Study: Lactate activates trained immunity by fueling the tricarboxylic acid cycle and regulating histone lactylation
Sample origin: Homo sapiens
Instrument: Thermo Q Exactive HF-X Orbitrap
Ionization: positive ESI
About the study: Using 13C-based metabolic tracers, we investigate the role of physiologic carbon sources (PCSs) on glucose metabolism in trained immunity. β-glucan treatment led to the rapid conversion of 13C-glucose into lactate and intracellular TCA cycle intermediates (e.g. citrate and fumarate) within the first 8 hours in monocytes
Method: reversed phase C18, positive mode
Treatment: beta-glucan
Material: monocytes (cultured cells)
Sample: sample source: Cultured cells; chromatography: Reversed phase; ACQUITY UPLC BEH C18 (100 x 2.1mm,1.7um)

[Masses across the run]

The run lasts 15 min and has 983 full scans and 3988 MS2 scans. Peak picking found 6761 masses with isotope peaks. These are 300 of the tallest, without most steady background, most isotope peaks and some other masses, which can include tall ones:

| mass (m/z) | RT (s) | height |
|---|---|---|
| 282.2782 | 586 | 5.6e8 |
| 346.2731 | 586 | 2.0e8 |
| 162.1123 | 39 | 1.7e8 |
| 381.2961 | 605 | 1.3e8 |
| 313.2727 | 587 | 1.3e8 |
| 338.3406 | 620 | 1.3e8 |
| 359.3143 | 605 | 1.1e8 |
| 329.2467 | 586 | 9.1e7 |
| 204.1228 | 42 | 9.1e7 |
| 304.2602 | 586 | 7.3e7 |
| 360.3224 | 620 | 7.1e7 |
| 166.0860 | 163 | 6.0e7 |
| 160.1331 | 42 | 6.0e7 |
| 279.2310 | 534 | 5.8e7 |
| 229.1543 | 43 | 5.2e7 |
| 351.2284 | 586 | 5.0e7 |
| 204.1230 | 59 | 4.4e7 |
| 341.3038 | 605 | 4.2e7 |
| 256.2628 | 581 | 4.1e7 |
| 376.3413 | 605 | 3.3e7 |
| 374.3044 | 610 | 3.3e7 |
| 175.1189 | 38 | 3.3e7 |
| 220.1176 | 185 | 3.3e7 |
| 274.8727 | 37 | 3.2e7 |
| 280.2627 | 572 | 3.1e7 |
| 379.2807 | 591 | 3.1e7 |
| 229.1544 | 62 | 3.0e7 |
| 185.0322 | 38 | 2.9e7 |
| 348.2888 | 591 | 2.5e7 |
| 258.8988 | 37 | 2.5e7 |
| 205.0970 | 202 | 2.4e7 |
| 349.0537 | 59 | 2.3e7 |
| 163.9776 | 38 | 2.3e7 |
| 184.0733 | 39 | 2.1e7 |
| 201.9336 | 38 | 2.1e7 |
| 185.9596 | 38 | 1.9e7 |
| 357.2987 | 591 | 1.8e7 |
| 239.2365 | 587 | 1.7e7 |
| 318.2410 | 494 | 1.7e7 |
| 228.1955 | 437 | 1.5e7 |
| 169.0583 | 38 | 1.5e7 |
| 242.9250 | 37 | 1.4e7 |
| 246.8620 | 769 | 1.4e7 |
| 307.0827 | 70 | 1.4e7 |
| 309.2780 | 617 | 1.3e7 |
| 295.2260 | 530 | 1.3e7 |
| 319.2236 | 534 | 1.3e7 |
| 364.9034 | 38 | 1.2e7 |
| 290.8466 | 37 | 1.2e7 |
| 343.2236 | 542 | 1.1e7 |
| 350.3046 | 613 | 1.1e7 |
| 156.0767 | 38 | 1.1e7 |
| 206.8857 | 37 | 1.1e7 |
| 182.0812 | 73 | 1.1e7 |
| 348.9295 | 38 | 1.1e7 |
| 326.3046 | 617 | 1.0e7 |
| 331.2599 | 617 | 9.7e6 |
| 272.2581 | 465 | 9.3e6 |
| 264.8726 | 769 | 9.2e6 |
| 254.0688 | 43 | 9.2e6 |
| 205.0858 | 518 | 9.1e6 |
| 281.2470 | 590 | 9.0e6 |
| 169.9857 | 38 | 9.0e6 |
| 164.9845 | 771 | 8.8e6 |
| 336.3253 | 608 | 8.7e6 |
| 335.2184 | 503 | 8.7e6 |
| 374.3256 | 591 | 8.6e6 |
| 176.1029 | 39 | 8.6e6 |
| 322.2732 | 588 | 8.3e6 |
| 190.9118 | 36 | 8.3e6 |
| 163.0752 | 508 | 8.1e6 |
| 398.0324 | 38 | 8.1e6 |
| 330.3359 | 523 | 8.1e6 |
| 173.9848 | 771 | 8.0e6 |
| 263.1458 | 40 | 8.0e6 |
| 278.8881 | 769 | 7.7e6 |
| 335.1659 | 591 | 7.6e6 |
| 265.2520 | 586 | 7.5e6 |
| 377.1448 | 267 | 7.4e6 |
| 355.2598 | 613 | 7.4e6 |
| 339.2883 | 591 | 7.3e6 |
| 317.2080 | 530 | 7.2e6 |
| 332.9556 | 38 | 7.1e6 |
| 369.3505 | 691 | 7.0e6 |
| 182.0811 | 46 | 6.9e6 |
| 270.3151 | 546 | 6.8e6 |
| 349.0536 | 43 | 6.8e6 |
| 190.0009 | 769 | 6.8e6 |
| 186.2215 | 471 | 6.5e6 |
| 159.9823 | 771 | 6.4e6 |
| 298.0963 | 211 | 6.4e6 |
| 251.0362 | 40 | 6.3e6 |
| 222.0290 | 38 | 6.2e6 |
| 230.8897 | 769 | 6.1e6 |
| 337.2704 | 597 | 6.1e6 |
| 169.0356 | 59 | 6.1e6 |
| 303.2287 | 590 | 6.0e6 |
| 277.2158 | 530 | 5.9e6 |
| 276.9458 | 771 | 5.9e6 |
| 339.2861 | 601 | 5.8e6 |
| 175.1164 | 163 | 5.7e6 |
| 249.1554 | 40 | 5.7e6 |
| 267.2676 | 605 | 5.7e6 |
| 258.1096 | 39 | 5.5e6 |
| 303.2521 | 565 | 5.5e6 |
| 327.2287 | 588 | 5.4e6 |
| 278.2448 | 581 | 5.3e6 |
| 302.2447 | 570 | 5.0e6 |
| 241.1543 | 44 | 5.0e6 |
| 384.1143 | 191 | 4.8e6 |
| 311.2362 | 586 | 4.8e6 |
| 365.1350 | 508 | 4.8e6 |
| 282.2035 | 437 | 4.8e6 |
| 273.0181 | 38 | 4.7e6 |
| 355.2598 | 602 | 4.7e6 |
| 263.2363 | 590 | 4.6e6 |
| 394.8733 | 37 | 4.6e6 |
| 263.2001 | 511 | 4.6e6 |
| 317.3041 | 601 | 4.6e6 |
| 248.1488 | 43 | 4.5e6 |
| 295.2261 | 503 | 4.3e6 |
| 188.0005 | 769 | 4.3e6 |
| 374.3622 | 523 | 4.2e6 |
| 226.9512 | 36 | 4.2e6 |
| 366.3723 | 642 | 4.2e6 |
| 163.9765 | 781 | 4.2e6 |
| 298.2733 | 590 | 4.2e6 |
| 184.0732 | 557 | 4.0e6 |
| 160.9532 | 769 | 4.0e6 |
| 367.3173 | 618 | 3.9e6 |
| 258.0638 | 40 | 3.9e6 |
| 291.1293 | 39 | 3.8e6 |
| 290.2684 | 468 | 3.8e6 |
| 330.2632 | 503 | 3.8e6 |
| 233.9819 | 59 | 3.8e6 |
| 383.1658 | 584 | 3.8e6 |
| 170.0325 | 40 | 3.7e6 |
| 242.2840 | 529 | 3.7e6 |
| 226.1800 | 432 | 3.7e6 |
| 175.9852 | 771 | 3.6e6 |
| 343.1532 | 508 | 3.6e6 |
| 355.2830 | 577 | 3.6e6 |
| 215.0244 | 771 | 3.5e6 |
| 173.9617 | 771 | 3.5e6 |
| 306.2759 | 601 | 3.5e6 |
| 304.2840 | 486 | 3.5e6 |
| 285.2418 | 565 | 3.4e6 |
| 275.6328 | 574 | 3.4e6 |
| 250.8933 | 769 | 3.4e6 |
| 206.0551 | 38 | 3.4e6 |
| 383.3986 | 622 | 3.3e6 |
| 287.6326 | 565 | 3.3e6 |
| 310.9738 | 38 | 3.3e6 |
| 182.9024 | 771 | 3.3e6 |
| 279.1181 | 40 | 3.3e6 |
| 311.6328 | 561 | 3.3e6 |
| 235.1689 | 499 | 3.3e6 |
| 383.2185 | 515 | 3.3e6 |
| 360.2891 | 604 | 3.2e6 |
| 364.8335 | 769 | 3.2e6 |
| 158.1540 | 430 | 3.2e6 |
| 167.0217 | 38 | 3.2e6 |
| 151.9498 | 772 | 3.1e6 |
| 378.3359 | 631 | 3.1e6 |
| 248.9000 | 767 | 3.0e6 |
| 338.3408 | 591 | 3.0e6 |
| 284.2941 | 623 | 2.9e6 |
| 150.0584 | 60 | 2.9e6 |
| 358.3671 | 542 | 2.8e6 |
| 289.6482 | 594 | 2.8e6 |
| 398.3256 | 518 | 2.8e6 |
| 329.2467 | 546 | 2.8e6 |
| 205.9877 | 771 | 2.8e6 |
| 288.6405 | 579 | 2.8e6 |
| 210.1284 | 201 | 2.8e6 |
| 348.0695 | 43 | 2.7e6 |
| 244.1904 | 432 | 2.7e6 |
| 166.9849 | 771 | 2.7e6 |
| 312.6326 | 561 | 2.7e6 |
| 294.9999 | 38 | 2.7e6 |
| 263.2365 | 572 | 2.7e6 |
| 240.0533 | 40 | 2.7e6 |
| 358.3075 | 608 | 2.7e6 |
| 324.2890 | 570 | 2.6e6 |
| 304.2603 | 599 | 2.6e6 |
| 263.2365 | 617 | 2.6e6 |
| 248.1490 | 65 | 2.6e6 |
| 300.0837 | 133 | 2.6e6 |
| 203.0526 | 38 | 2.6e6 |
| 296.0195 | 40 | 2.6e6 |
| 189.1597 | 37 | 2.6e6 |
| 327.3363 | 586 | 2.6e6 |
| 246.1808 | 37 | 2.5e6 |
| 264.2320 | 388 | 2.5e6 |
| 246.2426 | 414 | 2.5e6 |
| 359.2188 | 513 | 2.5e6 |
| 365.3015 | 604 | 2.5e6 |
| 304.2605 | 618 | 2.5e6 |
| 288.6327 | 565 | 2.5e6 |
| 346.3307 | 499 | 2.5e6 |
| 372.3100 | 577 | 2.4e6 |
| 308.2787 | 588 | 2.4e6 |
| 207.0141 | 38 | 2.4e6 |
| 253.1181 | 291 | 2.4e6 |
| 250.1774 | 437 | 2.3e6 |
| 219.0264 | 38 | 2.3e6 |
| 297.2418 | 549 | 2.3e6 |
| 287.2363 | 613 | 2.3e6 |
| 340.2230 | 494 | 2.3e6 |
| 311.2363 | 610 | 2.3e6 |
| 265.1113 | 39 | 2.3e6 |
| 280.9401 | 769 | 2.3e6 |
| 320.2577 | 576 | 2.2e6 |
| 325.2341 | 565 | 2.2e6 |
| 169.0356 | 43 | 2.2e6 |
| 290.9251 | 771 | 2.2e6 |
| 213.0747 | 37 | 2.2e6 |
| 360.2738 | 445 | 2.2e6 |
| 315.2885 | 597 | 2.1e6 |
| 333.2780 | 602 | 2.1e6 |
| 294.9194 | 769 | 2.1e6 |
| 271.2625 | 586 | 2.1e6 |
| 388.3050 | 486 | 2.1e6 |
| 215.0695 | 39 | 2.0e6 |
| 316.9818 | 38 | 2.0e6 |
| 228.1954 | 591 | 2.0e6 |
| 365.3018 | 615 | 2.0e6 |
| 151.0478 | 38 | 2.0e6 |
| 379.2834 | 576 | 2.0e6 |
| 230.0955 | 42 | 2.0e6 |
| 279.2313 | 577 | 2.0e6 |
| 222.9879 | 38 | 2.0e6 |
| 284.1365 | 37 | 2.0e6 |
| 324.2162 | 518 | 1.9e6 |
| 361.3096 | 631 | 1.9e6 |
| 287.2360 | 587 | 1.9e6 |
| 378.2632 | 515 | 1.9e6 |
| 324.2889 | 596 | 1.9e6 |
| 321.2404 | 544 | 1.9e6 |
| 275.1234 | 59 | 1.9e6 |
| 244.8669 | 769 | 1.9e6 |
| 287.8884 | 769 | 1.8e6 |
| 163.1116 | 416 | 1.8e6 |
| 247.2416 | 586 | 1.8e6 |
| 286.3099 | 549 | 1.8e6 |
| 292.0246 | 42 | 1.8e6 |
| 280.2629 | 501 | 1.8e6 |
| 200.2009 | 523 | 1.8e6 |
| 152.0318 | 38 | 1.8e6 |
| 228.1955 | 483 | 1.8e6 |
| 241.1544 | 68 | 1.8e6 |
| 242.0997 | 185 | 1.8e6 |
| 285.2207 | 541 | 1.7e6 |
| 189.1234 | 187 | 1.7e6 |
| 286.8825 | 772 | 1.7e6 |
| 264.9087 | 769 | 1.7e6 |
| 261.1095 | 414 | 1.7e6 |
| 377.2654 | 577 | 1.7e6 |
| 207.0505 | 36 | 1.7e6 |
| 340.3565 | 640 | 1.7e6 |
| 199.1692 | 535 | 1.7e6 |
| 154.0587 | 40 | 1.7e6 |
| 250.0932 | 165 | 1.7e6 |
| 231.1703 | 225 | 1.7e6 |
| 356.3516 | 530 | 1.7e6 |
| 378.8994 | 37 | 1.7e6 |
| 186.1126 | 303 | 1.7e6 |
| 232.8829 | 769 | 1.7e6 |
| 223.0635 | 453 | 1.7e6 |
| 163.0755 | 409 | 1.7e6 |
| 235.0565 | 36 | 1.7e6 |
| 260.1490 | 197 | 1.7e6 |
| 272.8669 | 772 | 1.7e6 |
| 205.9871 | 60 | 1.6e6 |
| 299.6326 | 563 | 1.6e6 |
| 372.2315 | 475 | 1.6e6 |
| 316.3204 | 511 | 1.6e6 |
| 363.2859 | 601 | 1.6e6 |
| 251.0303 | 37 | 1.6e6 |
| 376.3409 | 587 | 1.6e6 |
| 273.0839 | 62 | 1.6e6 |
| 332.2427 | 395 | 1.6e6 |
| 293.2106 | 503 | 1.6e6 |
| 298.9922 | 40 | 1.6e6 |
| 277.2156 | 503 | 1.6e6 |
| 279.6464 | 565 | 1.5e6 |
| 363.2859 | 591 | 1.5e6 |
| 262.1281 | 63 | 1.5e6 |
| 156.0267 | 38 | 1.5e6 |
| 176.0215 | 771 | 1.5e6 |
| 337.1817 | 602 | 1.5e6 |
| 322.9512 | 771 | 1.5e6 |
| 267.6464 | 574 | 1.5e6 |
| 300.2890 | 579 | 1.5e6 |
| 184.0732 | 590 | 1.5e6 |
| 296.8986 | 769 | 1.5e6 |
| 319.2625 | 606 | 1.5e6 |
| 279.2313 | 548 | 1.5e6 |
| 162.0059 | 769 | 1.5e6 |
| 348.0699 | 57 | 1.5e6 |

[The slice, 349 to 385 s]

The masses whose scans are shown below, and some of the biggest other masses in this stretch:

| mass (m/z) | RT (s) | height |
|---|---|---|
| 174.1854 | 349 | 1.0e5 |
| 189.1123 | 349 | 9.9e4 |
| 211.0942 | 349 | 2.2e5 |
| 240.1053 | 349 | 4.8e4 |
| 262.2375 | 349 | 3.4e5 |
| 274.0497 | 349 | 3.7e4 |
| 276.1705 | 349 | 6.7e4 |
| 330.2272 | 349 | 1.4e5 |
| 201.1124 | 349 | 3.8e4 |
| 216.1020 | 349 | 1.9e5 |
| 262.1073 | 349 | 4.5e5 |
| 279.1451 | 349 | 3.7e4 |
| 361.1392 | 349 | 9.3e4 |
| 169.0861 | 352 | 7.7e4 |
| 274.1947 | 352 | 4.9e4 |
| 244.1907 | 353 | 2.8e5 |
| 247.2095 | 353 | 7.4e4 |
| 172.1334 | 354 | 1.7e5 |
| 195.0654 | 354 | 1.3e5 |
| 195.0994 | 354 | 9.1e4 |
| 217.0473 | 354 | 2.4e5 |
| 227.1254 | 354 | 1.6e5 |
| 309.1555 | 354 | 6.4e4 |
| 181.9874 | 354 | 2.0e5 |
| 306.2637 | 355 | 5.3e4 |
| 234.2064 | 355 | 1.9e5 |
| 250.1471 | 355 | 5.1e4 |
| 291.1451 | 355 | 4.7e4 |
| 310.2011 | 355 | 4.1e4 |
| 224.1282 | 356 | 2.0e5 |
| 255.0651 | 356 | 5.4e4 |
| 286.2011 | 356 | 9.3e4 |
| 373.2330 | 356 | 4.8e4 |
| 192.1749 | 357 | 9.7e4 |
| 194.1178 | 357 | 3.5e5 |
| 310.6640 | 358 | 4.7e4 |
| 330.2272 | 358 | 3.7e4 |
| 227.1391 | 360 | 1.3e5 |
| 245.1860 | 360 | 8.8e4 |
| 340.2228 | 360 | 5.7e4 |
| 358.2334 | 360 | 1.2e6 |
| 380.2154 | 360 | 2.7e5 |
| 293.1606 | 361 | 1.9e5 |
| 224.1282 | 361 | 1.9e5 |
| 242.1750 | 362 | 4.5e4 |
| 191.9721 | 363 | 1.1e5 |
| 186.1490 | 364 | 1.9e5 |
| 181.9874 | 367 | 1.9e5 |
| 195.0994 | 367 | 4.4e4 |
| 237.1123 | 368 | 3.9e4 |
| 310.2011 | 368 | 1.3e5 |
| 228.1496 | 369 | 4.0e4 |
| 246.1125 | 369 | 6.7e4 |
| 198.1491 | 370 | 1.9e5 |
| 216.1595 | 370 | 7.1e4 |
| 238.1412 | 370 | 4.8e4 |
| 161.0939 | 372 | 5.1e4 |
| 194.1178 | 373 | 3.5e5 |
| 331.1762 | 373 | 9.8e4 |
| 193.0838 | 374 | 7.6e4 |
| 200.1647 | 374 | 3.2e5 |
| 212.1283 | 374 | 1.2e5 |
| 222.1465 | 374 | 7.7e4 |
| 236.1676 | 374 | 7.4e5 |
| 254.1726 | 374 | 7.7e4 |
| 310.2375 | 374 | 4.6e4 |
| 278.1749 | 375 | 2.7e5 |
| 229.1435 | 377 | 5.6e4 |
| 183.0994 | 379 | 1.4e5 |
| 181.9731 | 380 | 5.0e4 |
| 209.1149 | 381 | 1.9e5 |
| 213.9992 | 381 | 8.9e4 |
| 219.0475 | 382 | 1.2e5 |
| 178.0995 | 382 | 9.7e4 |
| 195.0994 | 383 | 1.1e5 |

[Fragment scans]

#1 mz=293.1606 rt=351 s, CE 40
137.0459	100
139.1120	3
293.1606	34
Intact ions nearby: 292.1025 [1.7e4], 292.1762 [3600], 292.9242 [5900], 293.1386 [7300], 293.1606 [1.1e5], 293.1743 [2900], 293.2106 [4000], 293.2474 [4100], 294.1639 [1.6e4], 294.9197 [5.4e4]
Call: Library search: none. Candidate ion formulas, none certain: C14H21N4O3+, score 0.86. Top candidate: [M+H]+ of C14H20N4O3.

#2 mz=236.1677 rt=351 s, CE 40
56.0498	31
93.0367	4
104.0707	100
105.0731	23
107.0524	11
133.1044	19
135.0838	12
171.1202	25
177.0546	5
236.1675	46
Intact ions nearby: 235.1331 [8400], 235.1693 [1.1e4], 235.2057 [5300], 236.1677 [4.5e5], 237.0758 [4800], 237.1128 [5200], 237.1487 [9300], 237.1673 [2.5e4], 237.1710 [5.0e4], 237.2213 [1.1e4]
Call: Ion C11H26NO2S+; neutral C11H25NO2S, RDBE 0; structure open.
Peak assignments: 56.0498: C3H6N+; 93.0367: C3H9OS+ (C8H17NO lost); 104.0707: C4H10NO2+ (C7H16S lost); 107.0524: C4H11OS+ (C7H15NO lost); 133.1044: C7H17S+ (C4H9NO2 lost); 135.0838: C6H15OS+ (C5H11NO lost); 171.1202: C10H19S+; 236.1675: C11H26NO2S+ (precursor)

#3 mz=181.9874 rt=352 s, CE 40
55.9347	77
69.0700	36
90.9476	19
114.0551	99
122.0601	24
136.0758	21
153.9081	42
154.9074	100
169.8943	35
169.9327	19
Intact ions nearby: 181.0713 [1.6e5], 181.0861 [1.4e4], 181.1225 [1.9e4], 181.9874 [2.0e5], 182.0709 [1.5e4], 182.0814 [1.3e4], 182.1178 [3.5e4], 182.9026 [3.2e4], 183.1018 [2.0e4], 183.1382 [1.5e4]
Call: Reads as inorganic or metal-containing ion. This scan alone may not settle the call. Confidence 0.78.

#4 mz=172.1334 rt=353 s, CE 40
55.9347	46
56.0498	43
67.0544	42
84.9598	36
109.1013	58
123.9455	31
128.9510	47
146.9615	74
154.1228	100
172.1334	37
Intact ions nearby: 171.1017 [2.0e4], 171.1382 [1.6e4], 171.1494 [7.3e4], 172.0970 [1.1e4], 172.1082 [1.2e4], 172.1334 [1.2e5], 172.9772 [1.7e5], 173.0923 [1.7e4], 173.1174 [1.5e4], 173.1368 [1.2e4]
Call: [M+H]+ of C9H17NO2; best candidate, uncertain: gabapentin, NCC1(CC(=O)O)CCCCC1. Confidence 0.58.
Peak assignments: 56.0498: C3H6N+ (C6H12O2 lost); 67.0544: C5H7+ (C4H11NO2 lost); 109.1013: C8H13+ (CH5NO2 lost); 154.1228: C9H16NO+ (H2O lost); 172.1334: C9H18NO2+ (precursor)
Ranked candidates for C9H17NO2 [M+H]+: gabapentin, NCC1(CC(=O)O)CCCCC1: 0.58; 3-(aminomethyl)-6-methylhept-4-enoic acid, CC(C)C=CC(CN)CC(=O)O: 0.10; other: 0.32

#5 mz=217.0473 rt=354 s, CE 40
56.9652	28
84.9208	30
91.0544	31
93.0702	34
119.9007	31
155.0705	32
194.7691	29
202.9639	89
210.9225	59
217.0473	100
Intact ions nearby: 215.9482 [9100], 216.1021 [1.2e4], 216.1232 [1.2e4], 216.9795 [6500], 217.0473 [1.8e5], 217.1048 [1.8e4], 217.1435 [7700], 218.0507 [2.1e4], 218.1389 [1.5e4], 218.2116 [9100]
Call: Ion formula C10H10NaO4+; adduct and structure open. Another ion of the same compound would help confirm this.

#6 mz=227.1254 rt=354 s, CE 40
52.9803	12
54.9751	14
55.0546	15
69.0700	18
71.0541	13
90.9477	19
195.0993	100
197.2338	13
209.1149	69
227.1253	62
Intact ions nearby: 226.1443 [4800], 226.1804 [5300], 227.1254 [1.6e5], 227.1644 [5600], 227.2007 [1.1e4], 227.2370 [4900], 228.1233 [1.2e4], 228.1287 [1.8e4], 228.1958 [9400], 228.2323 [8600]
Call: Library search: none. Candidate ion formulas, none certain: C10H20NaO4+, score 0.21. Mass differences fit H2O to 209.1149, CH4O to 195.0993. Fragments with one fitting formula: 69.0700 C5H9+, 55.0546 C4H7+.

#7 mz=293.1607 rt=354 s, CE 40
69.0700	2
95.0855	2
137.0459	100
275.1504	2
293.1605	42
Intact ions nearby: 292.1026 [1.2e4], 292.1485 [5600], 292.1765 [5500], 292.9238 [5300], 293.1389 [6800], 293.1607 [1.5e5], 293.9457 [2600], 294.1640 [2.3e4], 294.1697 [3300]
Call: Ion C14H21N4O3+; neutral C14H20N4O3, RDBE 7; structure open.
Peak assignments: 137.0459: C5H5N4O+ (C9H16O2 lost); 293.1605: C14H21N4O3+ (precursor)

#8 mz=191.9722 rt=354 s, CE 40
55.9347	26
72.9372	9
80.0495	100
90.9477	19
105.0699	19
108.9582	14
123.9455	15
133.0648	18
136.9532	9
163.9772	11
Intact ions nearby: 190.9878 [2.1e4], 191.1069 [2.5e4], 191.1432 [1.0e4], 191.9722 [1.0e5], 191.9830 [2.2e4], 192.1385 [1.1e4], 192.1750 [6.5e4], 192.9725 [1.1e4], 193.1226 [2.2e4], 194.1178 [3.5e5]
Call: Reads as inorganic or metal-containing ion. Confidence 0.80. The spectrum may be mixed.

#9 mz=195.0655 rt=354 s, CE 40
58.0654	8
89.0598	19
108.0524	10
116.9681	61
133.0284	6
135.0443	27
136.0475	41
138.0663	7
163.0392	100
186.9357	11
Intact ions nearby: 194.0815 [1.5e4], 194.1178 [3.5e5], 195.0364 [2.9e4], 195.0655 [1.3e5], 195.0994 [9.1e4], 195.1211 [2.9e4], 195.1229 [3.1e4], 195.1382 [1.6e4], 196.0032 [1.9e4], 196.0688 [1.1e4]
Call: Ion C10H11O4+, likely [M+H]+ of C10H10O4; structure open. The spectrum may be mixed.

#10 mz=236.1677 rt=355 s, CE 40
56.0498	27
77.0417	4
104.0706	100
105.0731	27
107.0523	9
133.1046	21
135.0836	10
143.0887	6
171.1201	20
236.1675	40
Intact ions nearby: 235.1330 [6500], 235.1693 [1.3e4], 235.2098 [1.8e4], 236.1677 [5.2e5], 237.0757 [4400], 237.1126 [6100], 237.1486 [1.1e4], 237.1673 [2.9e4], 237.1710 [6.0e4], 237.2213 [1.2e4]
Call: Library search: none. Candidate ion formulas, none certain: C11H26NO2S+, score 0.83. Top candidate: [M+H]+ of C11H25NO2S. Assuming C11H26NO2S+: assigned product ions: 171.1201 C10H19S+, 143.0887 C8H15S+, 135.0836 C6H15OS+, 133.1046 C7H17S+, 107.0523 C4H11OS+, 104.0706 C4H10NO2+, 77.0417 C3H9S+, 56.0498 C3H6N+.

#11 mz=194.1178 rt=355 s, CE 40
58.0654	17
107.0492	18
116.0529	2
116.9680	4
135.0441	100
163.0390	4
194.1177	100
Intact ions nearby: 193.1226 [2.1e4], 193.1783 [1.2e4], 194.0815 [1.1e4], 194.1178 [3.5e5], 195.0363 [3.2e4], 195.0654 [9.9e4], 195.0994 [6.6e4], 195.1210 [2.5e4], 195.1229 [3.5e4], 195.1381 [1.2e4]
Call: [M]+ of C11H16NO2; best candidate, uncertain: (4-carboxyphenyl)methyl-trimethylazanium, C[N+](C)(C)Cc1ccc(C(=O)O)cc1. Confidence 0.57.
Peak assignments: 58.0654: C3H8N+ (C8H8O2 lost); 107.0492: C7H7O+ (C4H9NO lost); 135.0441: C8H7O2+ (C3H9N lost); 194.1177: C11H16NO2+ (precursor)
Ranked candidates for C11H16NO2 [M]+: (4-carboxyphenyl)methyl-trimethylazanium, C[N+](C)(C)Cc1ccc(C(=O)O)cc1: 0.57; (3-carboxyphenyl)methyl-trimethylazanium, C[N+](C)(C)Cc1cccc(C(=O)O)c1: 0.06; other: 0.37

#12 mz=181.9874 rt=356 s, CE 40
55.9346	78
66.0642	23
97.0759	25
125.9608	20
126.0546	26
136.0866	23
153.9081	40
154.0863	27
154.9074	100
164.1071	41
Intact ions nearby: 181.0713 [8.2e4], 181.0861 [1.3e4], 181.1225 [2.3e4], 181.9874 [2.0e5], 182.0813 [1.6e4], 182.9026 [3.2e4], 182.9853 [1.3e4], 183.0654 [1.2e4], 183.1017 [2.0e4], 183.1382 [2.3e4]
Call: Reads as inorganic or metal-containing ion. This scan alone may not settle the call. Confidence 0.78.

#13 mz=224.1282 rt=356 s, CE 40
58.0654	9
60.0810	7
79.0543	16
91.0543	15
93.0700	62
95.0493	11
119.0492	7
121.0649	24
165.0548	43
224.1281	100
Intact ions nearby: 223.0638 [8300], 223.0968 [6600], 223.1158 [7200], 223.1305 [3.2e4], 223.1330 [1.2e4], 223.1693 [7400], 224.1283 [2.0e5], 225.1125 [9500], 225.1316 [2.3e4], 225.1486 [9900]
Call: Ion formula C12H18NO3+; adduct and structure open. Confidence 1.00.
Peak assignments: 58.0654: C3H8N+ (C9H10O3 lost); 60.0810: C3H10N+ (C9H8O3 lost); 79.0543: C6H7+ (C6H11NO3 lost); 91.0543: C7H7+ (C5H11NO3 lost); 93.0700: C7H9+ (C5H9NO3 lost); 95.0493: C6H7O+ (C6H11NO2 lost); 119.0492: C8H7O+ (C4H11NO2 lost); 121.0649: C8H9O+ (C4H9NO2 lost); 165.0548: C9H9O3+ (C3H9N lost); 224.1281: C12H18NO3+ (precursor)
Ranked candidates for C12H18NO3 [M]+: tyrosine betaine, C[N+](C)(C)C(Cc1ccc(O)cc1)C(=O)O: 0.10; C[N+](C)(C)CC(OC(=O)O)c1ccccc1 (in silico): 0.05; other: 0.85

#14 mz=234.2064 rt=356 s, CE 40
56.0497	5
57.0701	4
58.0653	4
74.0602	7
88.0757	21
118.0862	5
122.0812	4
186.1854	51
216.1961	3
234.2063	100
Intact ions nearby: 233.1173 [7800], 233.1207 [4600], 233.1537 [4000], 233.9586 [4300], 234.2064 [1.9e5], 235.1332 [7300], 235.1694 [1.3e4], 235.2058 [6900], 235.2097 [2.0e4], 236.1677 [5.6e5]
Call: [M+H]+ of C12H27NO3; best candidate, uncertain: N,N-bis(2-hydroxyethyl)octan-1-amine oxide, CCCCCCCC[N+]([O-])(CCO)CCO. Confidence 0.53.
Peak assignments: 56.0497: C3H6N+; 57.0701: C4H9+ (C8H19NO3 lost); 58.0653: C3H8N+ (C9H20O3 lost); 74.0602: C3H8NO+ (C9H20O2 lost); 88.0757: C4H10NO+ (C8H18O2 lost); 118.0862: C5H12NO2+ (C7H16O lost); 122.0812: C4H12NO3+ (C8H16 lost); 186.1854: C11H24NO+ (CH4O2 lost); 216.1961: C12H26NO2+ (H2O lost); 234.2063: C12H28NO3+ (precursor)
Ranked candidates for C12H27NO3 [M+H]+: N,N-bis(2-hydroxyethyl)octan-1-amine oxide, CCCCCCCC[N+]([O-])(CCO)CCO: 0.53; CCCCC(CC)C[N+]([O-])(CCO)CCO (in silico): 0.03; other: 0.44

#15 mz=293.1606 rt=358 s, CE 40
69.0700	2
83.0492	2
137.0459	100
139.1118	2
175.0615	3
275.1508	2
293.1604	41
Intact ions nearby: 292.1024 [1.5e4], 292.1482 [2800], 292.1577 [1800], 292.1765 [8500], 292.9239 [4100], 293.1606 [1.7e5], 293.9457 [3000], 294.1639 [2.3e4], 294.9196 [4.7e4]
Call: Formula C14H20N4O3 ([M+H]+), rings plus double bonds: 7. No structure assigned.
Peak assignments: 137.0459: C5H5N4O+ (C9H16O2 lost); 293.1604: C14H21N4O3+ (precursor)

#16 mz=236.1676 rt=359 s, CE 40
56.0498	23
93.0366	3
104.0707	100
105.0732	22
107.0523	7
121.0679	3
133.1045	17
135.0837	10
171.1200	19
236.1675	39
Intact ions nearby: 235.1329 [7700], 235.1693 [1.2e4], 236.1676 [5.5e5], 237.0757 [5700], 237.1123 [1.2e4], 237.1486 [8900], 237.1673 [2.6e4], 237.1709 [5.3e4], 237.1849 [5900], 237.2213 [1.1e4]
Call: Formula only (level 4): C11H25NO2S, [M+H]+.
Peak assignments: 56.0498: C3H6N+; 104.0707: C4H10NO2+ (C7H16S lost); 107.0523: C4H11OS+ (C7H15NO lost); 133.1045: C7H17S+ (C4H9NO2 lost); 135.0837: C6H15OS+ (C5H11NO lost); 171.1200: C10H19S+; 236.1675: C11H26NO2S+ (precursor)

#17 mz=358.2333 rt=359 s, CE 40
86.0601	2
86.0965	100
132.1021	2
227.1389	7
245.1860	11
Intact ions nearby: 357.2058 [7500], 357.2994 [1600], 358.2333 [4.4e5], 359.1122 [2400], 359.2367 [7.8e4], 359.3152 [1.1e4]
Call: Ion C17H32N3O5+, likely [M+H]+ of C17H31N3O5; structure open. Confidence 0.90.
Peak assignments: 86.0965: C5H12N+; 227.1389: C11H19N2O3+ (C6H13NO2 lost); 245.1860: C12H25N2O3+ (C5H7NO2 lost)

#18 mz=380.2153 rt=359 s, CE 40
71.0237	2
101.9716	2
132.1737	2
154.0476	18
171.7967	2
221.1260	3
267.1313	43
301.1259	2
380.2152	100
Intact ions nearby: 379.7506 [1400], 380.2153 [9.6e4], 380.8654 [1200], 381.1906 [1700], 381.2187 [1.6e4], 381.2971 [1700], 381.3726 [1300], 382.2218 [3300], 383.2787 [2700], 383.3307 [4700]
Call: Elutes with scan 17, and together they fit one molecule, C17H31N3O5, as [M+H]+ there and [M+Na]+ here. So this ion is probably C17H31N3NaO5+.
Peak assignments: 154.0476: C5H9NNaO3+; 221.1260: C10H18N2NaO2+ (C7H13NO3 lost); 267.1313: C11H20N2NaO4+ (C6H11NO lost); 380.2152: C17H31N3NaO5+ (precursor)

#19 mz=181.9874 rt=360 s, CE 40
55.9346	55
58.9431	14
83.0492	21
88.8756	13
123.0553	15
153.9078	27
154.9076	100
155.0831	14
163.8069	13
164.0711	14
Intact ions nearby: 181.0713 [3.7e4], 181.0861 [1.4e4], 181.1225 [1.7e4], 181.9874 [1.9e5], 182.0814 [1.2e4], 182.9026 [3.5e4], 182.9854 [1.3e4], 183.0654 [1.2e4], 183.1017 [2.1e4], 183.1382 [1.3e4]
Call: Reads as inorganic or metal-containing ion. Confidence 0.65.

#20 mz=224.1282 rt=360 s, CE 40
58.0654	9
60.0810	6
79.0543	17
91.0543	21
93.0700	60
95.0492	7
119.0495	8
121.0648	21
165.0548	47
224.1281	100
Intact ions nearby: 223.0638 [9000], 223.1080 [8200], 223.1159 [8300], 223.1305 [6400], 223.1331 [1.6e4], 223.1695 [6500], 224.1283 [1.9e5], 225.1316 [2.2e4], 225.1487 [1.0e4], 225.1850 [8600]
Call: Ion formula C12H18NO3+; adduct and structure open. Confidence 1.00.
Peak assignments: 58.0654: C3H8N+ (C9H10O3 lost); 60.0810: C3H10N+ (C9H8O3 lost); 79.0543: C6H7+ (C6H11NO3 lost); 91.0543: C7H7+ (C5H11NO3 lost); 93.0700: C7H9+ (C5H9NO3 lost); 95.0492: C6H7O+ (C6H11NO2 lost); 119.0495: C8H7O+ (C4H11NO2 lost); 121.0648: C8H9O+ (C4H9NO2 lost); 165.0548: C9H9O3+ (C3H9N lost); 224.1281: C12H18NO3+ (precursor)
Ranked candidates for C12H18NO3 [M]+: tyrosine betaine, C[N+](C)(C)C(Cc1ccc(O)cc1)C(=O)O: 0.10; C[N+](C)(C)CC(OC(=O)O)c1ccccc1 (in silico): 0.05; other: 0.85

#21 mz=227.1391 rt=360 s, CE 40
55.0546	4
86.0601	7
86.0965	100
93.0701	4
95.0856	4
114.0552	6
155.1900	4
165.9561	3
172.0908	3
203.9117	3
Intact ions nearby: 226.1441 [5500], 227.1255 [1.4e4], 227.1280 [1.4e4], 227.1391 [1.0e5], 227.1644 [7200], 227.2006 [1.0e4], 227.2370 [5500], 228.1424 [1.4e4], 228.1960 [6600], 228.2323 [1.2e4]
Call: Ion C11H19N2O3+, likely [M+H]+ of C11H18N2O3; structure open. Confidence 0.93.
Peak assignments: 86.0601: C4H8NO+ (C7H11NO2 lost); 86.0965: C5H12N+ (C6H7NO3 lost); 114.0552: C5H8NO2+ (C6H11NO lost)
Ranked candidates for C11H18N2O3 [M+H]+: CC(C)CC1NC(=O)C2C(O)CCN2C1=O: 0.07; cyclo(L-Leu-L-4-Hyp), CC(C)CC1NC(=O)C2CC(O)CN2C1=O: 0.06; CC(C)CC1N=C(O)C2CCC(O)N2C1=O: 0.04; other: 0.83

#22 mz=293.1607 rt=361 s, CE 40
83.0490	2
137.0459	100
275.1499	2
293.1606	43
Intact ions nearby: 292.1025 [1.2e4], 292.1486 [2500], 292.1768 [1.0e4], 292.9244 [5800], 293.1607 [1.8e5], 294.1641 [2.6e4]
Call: Level 4: C14H20N4O3 | [M+H]+.
Peak assignments: 137.0459: C5H5N4O+ (C9H16O2 lost); 293.1606: C14H21N4O3+ (precursor)

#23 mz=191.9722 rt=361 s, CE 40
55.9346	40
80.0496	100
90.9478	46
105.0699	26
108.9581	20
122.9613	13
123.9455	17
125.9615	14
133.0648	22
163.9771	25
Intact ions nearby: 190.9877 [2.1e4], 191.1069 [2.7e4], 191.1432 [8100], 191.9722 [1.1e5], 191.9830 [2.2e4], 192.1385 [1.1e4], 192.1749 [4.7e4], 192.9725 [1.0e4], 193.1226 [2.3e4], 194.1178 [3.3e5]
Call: Likely iron adduct ion: FeC4H8O5+. Confidence 0.82.

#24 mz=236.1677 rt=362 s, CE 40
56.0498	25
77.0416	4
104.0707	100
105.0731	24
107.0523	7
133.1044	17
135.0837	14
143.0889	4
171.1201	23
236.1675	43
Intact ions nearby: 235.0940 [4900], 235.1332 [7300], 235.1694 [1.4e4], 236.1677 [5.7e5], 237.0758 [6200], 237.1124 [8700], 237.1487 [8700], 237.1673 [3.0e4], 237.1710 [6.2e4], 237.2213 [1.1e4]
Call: Ion C11H26NO2S+; neutral C11H25NO2S, RDBE 0; structure open.
Peak assignments: 56.0498: C3H6N+; 104.0707: C4H10NO2+ (C7H16S lost); 107.0523: C4H11OS+ (C7H15NO lost); 133.1044: C7H17S+ (C4H9NO2 lost); 135.0837: C6H15OS+ (C5H11NO lost); 143.0889: C8H15S+; 171.1201: C10H19S+; 236.1675: C11H26NO2S+ (precursor)

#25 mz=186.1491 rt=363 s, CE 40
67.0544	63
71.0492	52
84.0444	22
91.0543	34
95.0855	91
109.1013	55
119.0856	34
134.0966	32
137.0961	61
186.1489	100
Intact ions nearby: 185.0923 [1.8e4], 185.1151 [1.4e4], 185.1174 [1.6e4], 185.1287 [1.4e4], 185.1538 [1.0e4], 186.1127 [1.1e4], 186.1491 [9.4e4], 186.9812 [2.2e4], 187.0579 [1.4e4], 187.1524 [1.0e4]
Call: Ion C10H20NO2+, likely [M+H]+ of C10H19NO2; structure open. Confidence 0.85.
Peak assignments: 67.0544: C5H7+ (C5H13NO2 lost); 71.0492: C4H7O+ (C6H13NO lost); 84.0444: C4H6NO+ (C6H14O lost); 91.0543: C7H7+; 95.0855: C7H11+ (C3H9NO2 lost); 109.1013: C8H13+ (C2H7NO2 lost); 119.0856: C9H11+; 134.0966: C9H12N+; 137.0961: C9H13O+; 186.1489: C10H20NO2+ (precursor)

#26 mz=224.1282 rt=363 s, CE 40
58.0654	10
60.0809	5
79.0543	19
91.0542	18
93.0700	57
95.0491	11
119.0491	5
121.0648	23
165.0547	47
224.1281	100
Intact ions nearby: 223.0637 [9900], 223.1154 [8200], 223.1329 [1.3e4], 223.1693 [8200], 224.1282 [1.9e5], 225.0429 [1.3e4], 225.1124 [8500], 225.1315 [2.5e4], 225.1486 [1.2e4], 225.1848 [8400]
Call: Ion formula C12H18NO3+; adduct and structure open. Confidence 1.00.
Peak assignments: 58.0654: C3H8N+ (C9H10O3 lost); 60.0809: C3H10N+ (C9H8O3 lost); 79.0543: C6H7+ (C6H11NO3 lost); 91.0542: C7H7+ (C5H11NO3 lost); 93.0700: C7H9+ (C5H9NO3 lost); 95.0491: C6H7O+ (C6H11NO2 lost); 119.0491: C8H7O+ (C4H11NO2 lost); 121.0648: C8H9O+ (C4H9NO2 lost); 165.0547: C9H9O3+ (C3H9N lost); 224.1281: C12H18NO3+ (precursor)
Ranked candidates for C12H18NO3 [M]+: tyrosine betaine, C[N+](C)(C)C(Cc1ccc(O)cc1)C(=O)O: 0.10; C[N+](C)(C)CC(OC(=O)O)c1ccccc1 (in silico): 0.05; other: 0.85

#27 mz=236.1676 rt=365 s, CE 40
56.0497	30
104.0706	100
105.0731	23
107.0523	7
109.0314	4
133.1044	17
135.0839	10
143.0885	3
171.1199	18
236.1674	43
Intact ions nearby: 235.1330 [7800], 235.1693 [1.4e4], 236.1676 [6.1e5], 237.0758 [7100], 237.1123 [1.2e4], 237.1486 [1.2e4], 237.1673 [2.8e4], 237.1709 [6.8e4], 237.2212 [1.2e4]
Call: Precursor ion composition C11H26NO2S+; no structure assigned.
Peak assignments: 56.0497: C3H6N+; 104.0706: C4H10NO2+ (C7H16S lost); 107.0523: C4H11OS+ (C7H15NO lost); 133.1044: C7H17S+ (C4H9NO2 lost); 135.0839: C6H15OS+ (C5H11NO lost); 171.1199: C10H19S+; 236.1674: C11H26NO2S+ (precursor)

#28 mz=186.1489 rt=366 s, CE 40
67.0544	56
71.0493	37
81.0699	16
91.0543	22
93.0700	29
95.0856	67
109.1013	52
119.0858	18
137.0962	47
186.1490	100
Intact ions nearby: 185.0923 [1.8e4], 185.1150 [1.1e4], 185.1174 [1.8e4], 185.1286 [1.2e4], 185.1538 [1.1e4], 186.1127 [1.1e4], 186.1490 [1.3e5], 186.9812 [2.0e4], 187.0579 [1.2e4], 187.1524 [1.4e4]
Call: Ion C10H20NO2+, likely [M+H]+ of C10H19NO2; structure open. Confidence 0.85.
Peak assignments: 67.0544: C5H7+ (C5H13NO2 lost); 71.0493: C4H7O+ (C6H13NO lost); 81.0699: C6H9+ (C4H11NO2 lost); 91.0543: C7H7+; 93.0700: C7H9+; 95.0856: C7H11+ (C3H9NO2 lost); 109.1013: C8H13+ (C2H7NO2 lost); 119.0858: C9H11+; 137.0962: C9H13O+; 186.1490: C10H20NO2+ (precursor)

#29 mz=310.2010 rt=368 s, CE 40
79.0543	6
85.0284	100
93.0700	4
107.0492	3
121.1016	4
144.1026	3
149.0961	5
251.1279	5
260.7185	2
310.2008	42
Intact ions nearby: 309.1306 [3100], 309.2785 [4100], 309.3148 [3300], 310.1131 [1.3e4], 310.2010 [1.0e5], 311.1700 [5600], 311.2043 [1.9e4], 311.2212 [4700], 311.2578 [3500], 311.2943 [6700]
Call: Level 3: CAR 10:3 | C17H27NO4 | [M+H]+. Double-bond position and branching are not determined.
Peak assignments: 79.0543: C6H7+; 85.0284: C4H5O2+; 93.0700: C7H9+; 121.1016: C9H13+ (C8H15NO4 lost); 149.0961: C10H13O+ (C7H15NO3 lost); 251.1279: C14H19O4+ (C3H9N lost); 310.2008: C17H28NO4+ (precursor)

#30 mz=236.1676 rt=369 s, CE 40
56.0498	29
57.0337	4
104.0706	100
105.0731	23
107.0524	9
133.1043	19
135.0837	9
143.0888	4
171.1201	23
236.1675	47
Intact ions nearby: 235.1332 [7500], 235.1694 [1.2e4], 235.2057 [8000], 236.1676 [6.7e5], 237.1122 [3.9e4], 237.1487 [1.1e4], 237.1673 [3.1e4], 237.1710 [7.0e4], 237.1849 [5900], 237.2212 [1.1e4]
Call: Formula C11H25NO2S ([M+H]+), rings plus double bonds: 0. No structure assigned.
Peak assignments: 56.0498: C3H6N+; 104.0706: C4H10NO2+ (C7H16S lost); 107.0524: C4H11OS+ (C7H15NO lost); 133.1043: C7H17S+ (C4H9NO2 lost); 135.0837: C6H15OS+ (C5H11NO lost); 171.1201: C10H19S+; 236.1675: C11H26NO2S+ (precursor)

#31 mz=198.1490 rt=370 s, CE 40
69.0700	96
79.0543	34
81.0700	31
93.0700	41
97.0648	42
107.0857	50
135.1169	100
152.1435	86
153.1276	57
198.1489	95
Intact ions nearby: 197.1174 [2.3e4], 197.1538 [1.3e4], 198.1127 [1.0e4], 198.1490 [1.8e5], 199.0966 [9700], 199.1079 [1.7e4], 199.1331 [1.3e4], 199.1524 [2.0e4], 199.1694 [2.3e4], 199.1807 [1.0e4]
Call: Ion formula C11H20NO2+; adduct and structure open. Confidence 1.00.
Peak assignments: 69.0700: C5H9+ (C6H11NO2 lost); 79.0543: C6H7+ (C5H13NO2 lost); 81.0700: C6H9+ (C5H11NO2 lost); 93.0700: C7H9+ (C4H11NO2 lost); 97.0648: C6H9O+ (C5H11NO lost); 107.0857: C8H11+ (C3H9NO2 lost); 135.1169: C10H15+ (CH5NO2 lost); 152.1435: C10H18N+ (CH2O2 lost); 153.1276: C10H17O+ (CH3NO lost); 198.1489: C11H20NO2+ (precursor)
Ranked candidates: azacyclododecane-2,12-dione, O=C1CCCCCCCCCC(=O)N1 as [M+H]+: 0.09; 11-amino-11-oxoundecanoic acid, NC(=O)CCCCCCCCCC(=O)O as [M+H-H2O]+ (in silico): 0.03; other: 0.88

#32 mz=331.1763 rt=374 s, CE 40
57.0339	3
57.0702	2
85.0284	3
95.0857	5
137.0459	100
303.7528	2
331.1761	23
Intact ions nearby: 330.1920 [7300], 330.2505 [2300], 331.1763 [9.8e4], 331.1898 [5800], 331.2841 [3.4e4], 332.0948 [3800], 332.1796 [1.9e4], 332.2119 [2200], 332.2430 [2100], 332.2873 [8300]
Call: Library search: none. Candidate ion formulas, none certain: C17H23N4O3+, score 0.89. Top candidate: [M+H]+ of C17H22N4O3. Assuming C17H23N4O3+: fragments: 137.0459 C5H5N4O+, 95.0857 C7H11+.

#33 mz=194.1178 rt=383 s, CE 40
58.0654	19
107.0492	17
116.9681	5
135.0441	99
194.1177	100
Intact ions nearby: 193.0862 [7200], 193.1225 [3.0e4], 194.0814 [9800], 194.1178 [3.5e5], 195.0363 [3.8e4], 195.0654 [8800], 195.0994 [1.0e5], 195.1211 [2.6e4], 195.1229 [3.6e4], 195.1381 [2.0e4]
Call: [M]+ of C11H16NO2; best candidate, uncertain: (4-carboxyphenyl)methyl-trimethylazanium, C[N+](C)(C)Cc1ccc(C(=O)O)cc1. Confidence 0.58.
Peak assignments: 58.0654: C3H8N+ (C8H8O2 lost); 107.0492: C7H7O+ (C4H9NO lost); 135.0441: C8H7O2+ (C3H9N lost); 194.1177: C11H16NO2+ (precursor)
Ranked candidates for C11H16NO2 [M]+: (4-carboxyphenyl)methyl-trimethylazanium, C[N+](C)(C)Cc1ccc(C(=O)O)cc1: 0.58; (3-carboxyphenyl)methyl-trimethylazanium, C[N+](C)(C)Cc1cccc(C(=O)O)c1: 0.06; other: 0.36

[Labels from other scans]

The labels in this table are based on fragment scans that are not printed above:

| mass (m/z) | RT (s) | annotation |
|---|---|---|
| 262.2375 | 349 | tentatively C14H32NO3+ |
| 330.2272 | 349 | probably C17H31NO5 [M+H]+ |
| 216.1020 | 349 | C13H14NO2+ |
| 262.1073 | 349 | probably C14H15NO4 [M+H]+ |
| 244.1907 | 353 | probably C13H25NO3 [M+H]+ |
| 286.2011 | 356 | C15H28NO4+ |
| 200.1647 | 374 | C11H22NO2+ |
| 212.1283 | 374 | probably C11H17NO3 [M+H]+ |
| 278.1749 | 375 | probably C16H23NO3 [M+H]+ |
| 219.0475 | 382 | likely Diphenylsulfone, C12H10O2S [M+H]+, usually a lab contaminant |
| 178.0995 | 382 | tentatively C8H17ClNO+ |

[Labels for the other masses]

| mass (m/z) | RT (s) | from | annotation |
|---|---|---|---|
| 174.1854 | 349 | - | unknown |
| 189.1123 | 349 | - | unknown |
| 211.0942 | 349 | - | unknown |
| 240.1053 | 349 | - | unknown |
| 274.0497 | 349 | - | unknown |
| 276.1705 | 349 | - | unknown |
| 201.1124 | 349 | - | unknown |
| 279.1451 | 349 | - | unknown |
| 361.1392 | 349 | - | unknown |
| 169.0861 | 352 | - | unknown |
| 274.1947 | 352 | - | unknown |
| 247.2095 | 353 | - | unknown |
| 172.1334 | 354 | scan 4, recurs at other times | tentatively gabapentin, C9H17NO2 [M+H]+ (perhaps background, or a peak's tail) |
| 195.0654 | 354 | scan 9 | probably C10H10O4 [M+H]+ (the spectrum may be mixed) |
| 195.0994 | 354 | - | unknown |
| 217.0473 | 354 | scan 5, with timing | probably [M+Na]+ of the molecule that gives 195.0654 (C10H10O4) |
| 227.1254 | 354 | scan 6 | unknown |
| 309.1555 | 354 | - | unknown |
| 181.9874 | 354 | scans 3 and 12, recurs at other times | probably an inorganic or metal-containing ion (perhaps background, or a peak's tail) |
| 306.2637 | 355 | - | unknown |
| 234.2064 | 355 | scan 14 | tentatively N,N-bis(2-hydroxyethyl)octan-1-amine oxide, C12H27NO3 [M+H]+, usually a lab contaminant |
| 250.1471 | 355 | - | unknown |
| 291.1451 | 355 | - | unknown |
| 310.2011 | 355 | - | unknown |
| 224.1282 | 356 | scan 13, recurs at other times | C12H18NO3+ (perhaps background, or a peak's tail) |
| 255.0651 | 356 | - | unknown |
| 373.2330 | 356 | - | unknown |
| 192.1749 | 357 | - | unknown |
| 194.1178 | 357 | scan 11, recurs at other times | tentatively (4-carboxyphenyl)methyl-trimethylazanium, C11H16NO2 [M]+, usually a lab contaminant (perhaps background, or a peak's tail) |
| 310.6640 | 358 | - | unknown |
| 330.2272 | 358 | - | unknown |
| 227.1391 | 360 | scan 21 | probably C11H18N2O3 [M+H]+ |
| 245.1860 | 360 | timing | probably an in-source fragment of the molecule that gives 358.2334 (C17H31N3O5) |
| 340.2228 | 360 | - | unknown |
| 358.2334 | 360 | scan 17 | probably C17H31N3O5 [M+H]+ |
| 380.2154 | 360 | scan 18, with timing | probably [M+Na]+ of the molecule that gives 358.2334 (C17H31N3O5) |
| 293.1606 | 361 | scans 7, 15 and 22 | probably C14H20N4O3 [M+H]+ |
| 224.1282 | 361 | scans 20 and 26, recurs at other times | C12H18NO3+ (perhaps background, or a peak's tail) |
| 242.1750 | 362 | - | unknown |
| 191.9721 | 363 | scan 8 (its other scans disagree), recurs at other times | probably an inorganic or metal-containing ion (perhaps background, or a peak's tail) |
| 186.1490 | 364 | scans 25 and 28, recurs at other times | probably C10H19NO2 [M+H]+ (perhaps background, or a peak's tail) |
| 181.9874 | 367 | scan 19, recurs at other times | probably an inorganic or metal-containing ion (perhaps background, or a peak's tail) |
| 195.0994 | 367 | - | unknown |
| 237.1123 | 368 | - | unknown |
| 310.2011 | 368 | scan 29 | CAR 10:3, C17H27NO4 [M+H]+ |
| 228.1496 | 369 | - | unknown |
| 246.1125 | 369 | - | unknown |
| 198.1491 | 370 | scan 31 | C11H20NO2+ |
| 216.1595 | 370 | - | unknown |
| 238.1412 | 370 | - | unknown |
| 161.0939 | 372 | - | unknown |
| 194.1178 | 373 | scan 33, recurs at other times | tentatively (4-carboxyphenyl)methyl-trimethylazanium, C11H16NO2 [M]+, usually a lab contaminant (perhaps background, or a peak's tail) |
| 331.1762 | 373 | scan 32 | unknown |
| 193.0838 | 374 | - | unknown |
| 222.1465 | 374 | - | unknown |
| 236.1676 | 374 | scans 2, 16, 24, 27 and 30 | probably C11H25NO2S [M+H]+ |
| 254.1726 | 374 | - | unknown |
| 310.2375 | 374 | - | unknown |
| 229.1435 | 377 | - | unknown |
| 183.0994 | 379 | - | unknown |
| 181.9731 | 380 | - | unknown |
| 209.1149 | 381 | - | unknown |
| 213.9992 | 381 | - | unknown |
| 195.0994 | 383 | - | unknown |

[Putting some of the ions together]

- At 354 s, 2 masses probably come from one molecule, C10H10O4: 195.0654 [M+H]+ and 217.0473 [M+Na]+.
- At 360 s, 3 masses probably come from one molecule, C17H31N3O5: 358.2334 [M+H]+, 380.2154 [M+Na]+ and 245.1860 fragment.